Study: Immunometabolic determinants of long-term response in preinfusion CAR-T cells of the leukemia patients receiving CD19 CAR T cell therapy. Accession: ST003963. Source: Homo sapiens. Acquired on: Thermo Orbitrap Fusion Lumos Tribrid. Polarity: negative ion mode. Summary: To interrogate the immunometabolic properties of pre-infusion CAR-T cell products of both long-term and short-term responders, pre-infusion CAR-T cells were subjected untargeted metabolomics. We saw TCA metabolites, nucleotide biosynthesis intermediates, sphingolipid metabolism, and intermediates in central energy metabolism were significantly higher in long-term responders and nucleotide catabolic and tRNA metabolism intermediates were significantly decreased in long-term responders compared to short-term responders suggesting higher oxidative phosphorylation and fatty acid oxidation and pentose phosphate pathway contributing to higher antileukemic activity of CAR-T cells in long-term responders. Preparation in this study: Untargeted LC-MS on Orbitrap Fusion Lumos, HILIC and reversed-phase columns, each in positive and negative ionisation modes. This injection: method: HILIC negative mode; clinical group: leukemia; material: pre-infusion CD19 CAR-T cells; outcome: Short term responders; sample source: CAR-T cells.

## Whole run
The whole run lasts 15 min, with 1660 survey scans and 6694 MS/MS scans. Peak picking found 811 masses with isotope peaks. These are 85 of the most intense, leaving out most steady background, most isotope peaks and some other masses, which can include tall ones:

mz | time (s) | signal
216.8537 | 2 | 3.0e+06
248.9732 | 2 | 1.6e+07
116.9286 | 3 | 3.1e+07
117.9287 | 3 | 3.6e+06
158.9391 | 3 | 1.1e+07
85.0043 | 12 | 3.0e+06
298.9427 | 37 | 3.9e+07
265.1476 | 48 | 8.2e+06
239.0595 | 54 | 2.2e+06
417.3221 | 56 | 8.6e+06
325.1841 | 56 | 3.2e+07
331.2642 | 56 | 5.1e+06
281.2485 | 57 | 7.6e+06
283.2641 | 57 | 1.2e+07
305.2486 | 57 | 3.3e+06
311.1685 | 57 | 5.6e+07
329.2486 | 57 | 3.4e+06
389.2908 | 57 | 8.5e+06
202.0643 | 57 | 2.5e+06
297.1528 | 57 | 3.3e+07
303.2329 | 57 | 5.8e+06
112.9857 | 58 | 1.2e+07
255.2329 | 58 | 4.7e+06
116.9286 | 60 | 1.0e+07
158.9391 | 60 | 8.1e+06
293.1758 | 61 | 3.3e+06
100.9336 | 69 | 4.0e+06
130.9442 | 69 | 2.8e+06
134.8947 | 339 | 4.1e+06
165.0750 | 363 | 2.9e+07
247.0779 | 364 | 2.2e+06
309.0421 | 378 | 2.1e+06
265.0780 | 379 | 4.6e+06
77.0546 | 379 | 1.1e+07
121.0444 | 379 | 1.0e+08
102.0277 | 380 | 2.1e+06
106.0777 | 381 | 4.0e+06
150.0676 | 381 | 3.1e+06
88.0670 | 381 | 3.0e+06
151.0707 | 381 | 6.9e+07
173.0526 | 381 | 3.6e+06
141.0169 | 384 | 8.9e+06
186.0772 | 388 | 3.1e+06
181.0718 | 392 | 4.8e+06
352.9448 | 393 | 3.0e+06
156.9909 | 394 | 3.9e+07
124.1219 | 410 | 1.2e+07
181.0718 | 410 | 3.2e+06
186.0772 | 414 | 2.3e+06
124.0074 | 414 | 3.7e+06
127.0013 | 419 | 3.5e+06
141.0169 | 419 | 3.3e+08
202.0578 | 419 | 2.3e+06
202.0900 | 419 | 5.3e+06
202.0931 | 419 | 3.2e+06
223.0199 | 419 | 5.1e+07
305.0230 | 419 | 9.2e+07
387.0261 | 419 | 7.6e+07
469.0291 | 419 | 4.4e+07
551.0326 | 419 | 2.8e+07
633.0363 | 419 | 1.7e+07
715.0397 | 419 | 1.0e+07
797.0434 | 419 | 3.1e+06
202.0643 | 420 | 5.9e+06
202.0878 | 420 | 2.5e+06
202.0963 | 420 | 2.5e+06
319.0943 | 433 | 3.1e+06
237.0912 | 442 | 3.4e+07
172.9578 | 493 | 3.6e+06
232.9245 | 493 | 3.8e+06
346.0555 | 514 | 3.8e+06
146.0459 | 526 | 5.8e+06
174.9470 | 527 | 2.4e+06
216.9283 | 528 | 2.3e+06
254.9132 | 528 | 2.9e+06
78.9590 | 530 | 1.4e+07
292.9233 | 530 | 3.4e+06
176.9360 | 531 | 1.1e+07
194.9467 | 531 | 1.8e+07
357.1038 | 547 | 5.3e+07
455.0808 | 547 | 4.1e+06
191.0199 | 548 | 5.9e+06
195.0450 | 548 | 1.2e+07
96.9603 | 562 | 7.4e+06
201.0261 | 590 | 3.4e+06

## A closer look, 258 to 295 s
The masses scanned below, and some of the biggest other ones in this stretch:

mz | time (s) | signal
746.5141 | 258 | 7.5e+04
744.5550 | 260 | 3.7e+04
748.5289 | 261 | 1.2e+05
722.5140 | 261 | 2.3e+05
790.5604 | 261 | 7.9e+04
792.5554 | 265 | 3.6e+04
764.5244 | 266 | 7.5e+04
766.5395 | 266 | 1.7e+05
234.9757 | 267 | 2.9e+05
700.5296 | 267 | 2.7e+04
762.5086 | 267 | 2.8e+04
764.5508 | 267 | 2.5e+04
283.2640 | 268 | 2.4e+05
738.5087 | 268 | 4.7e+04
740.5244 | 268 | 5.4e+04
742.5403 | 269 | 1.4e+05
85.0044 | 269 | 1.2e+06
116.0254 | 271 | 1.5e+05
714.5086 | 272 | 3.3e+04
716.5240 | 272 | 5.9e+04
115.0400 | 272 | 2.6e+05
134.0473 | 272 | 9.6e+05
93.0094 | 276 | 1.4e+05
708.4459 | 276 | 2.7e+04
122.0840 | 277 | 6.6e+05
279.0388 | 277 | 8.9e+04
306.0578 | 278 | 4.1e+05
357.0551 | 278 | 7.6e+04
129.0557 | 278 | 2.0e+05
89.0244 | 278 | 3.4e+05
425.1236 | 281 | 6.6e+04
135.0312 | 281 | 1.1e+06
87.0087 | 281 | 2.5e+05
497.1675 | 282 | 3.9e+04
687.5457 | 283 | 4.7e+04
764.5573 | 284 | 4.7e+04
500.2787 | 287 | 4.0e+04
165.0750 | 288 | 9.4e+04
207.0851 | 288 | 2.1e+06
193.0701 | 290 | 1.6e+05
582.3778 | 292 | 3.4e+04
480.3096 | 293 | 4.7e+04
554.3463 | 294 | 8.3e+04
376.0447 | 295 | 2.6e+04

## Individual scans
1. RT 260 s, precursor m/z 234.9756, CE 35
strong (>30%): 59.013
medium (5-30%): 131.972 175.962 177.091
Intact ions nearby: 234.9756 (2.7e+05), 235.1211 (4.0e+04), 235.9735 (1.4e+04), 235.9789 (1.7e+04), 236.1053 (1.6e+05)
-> Formula candidates: C6H4ClN2O6- 0.24. By mass alone: 59.013 C2H3O2-.

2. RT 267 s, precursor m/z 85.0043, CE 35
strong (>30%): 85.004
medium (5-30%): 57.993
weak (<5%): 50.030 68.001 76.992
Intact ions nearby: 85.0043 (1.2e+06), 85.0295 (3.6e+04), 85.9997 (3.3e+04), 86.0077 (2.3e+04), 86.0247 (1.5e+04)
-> Ion C2HN2O2-, likely [M-H]- of C2H2N2O2; structure open.

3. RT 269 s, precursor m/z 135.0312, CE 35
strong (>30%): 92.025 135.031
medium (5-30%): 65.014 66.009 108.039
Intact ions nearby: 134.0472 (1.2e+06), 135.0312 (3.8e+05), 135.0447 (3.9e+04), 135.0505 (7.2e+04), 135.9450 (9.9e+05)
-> Ion formula C5H3N4O-; adduct and structure open. Likely class: Imidazopyrimidines.

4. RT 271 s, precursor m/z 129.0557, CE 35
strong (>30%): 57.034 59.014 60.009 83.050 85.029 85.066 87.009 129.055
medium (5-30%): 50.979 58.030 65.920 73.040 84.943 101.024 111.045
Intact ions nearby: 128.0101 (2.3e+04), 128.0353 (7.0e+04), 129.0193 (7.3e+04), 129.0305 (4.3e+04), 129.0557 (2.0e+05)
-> Ion formula C6H9O3-; adduct and structure open.

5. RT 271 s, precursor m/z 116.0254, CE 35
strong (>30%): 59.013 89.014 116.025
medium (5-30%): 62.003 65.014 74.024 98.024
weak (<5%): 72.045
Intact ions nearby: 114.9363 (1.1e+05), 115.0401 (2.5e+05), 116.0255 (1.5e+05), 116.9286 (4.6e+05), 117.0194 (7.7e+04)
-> Ion C6H2N3-, likely [M-H]- of C6H3N3; structure open.
Chance of each structure for C6H3N3 [M-H]-:
prop-2-ene-1,1,3-tricarbonitrile, N#CC=CC(C#N)C#N (0.12)
1H-pyrrole-3,4-dicarbonitrile, N#Cc1c[nH]cc1C#N (0.11)
1H-pyrrole-2,4-dicarbonitrile, N#Cc1c[nH]c(C#N)c1 (0.03)
other (0.74)

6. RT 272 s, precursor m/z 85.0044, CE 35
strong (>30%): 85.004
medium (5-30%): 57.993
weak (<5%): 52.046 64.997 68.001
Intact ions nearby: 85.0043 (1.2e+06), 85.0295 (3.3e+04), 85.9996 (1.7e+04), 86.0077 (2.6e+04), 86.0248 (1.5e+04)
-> Ion C2HN2O2-, likely [M-H]- of C2H2N2O2; structure open.
Chance of each structure for C2H2N2O2 [M-H]-:
1-cyano-N-hydroxyformamide, N#CC(=O)NO (0.24)
Furoxan, [O-][n+]1ccno1 (0.10)
other (0.66)

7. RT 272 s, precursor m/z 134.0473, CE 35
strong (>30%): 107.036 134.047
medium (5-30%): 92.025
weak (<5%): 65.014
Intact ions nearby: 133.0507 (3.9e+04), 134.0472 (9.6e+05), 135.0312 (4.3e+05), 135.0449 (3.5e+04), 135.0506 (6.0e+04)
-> Peaks explained: 107.036 C4H3N4-, 92.025 C4H2N3-, 65.014 C3HN2-. C5H5N5, seen as [M-H]-. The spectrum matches Adenine, Nc1ncnc2[nH]cnc12 (MSI level 2). (Organoheterocyclic compounds / Imidazopyrimidines)

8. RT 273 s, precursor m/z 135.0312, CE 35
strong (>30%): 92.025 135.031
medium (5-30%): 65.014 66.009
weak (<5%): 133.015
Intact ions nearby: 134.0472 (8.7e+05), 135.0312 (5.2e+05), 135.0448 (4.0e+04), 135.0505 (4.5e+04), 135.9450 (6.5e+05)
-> Assigned ions: 92.025 C4H2N3-, 65.014 C3HN2-. Ion formula C5H3N4O-; adduct and structure open. Likely class: Imidazopyrimidines.

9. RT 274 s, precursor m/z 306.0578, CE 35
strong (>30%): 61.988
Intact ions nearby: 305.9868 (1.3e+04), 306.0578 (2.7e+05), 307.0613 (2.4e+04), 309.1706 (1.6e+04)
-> The ion is best explained as C9H12N3O9-.

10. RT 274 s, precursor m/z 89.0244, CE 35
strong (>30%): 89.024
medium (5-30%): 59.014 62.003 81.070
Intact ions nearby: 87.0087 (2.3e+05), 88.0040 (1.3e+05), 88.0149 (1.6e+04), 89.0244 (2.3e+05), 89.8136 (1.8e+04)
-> Ion C3H5O3-, likely [M-H]- of C3H6O3; structure open.
Chance of each structure for C3H6O3 [M-H]-:
3-hydroxypropionic acid, O=C(O)CCO (0.36)
3-(hydroxymethyl)oxiran-2-ol, OCC1OC1O (0.10)
Methoxyacetic acid, COCC(=O)O (0.10)
other (0.44)

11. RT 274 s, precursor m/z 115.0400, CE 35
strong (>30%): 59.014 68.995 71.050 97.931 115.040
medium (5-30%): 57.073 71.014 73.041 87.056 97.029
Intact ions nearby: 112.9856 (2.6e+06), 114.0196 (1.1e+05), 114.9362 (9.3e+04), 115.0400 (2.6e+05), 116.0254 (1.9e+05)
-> Ion formula C5H7O3-; adduct and structure open.

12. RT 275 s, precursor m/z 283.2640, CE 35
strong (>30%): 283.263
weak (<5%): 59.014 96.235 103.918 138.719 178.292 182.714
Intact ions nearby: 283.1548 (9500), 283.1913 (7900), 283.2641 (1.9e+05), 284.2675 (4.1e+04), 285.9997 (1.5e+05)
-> Ion formula C18H35O2-; adduct and structure open. This scan alone may not settle the call.

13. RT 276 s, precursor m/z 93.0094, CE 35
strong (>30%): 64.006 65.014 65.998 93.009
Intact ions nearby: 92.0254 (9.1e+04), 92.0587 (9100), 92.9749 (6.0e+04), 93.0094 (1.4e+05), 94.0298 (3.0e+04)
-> Assigned ions: 65.998 C3NO-, 65.014 C3HN2-. [M-H]- of C4H2N2O; best candidate, uncertain: 2-(hydroxymethylidene)propanedinitrile, N#CC(C#N)=CO.
Chance of each structure for C4H2N2O [M-H]-:
2-(hydroxymethylidene)propanedinitrile, N#CC(C#N)=CO (0.52)
other (0.48)

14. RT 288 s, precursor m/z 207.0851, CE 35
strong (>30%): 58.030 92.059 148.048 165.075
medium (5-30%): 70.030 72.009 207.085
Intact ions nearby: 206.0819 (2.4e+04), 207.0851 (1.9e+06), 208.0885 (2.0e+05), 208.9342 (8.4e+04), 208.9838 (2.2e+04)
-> Neutral losses: C2H2O to 165.075. By mass alone: 72.009 C2H2NO2-, 70.030 C3H4NO-, 58.030 C2H4NO-.

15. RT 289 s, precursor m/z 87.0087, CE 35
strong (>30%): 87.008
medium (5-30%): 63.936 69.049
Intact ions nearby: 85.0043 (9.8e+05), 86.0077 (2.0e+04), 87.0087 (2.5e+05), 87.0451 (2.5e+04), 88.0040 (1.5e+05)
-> Ion formula C3H3O3-; adduct and structure open. This scan alone may not settle the call.

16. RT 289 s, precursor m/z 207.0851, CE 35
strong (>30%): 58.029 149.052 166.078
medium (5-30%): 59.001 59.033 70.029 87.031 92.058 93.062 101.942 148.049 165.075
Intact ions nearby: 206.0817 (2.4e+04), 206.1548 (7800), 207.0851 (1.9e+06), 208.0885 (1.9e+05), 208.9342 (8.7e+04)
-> Neutral losses: C2H2O to 165.075. By mass alone: 70.029 C3H4NO-, 58.029 C2H4NO-.

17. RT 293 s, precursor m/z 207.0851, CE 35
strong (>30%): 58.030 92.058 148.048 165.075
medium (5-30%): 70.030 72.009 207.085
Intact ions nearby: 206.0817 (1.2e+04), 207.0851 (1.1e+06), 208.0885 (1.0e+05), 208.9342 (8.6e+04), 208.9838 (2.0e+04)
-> Neutral losses: C2H2O to 165.075. By mass alone: 72.009 C2H2NO2-, 70.030 C3H4NO-, 58.030 C2H4NO-.

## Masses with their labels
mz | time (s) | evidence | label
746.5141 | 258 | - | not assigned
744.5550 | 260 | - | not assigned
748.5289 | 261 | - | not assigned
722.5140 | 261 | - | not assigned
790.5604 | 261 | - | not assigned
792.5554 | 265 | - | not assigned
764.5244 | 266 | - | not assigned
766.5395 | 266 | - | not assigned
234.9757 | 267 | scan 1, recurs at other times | not assigned (perhaps background, or a peak's tail)
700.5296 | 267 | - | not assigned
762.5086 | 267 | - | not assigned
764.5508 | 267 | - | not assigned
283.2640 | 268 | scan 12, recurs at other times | probably C18H35O2- (perhaps background, or a peak's tail)
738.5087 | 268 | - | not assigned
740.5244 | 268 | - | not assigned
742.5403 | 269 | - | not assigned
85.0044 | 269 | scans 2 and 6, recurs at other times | probably C2H2N2O2 [M-H]- (perhaps background, or a peak's tail)
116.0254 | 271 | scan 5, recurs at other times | probably C6H3N3 [M-H]- (perhaps background, or a peak's tail)
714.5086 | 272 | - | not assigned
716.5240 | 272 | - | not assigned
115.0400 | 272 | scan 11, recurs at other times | C5H7O3- (perhaps background, or a peak's tail)
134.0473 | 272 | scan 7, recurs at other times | putatively Adenine, C5H5N5 [M-H]- (perhaps background, or a peak's tail)
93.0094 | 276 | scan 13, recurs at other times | tentatively 2-(hydroxymethylidene)propanedinitrile, C4H2N2O [M-H]- (perhaps background, or a peak's tail)
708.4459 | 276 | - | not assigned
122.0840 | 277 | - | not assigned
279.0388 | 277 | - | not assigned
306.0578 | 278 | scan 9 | C9H12N3O9-
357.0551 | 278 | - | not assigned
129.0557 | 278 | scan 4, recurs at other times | C6H9O3- (perhaps background, or a peak's tail)
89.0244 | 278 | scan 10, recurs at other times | probably C3H6O3 [M-H]- (perhaps background, or a peak's tail)
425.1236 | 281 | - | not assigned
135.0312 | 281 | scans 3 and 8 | C5H3N4O-
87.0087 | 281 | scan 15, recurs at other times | probably C3H3O3- (perhaps background, or a peak's tail)
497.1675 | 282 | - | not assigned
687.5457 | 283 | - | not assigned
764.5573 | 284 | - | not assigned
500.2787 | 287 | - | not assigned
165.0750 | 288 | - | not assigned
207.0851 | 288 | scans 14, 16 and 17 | not assigned
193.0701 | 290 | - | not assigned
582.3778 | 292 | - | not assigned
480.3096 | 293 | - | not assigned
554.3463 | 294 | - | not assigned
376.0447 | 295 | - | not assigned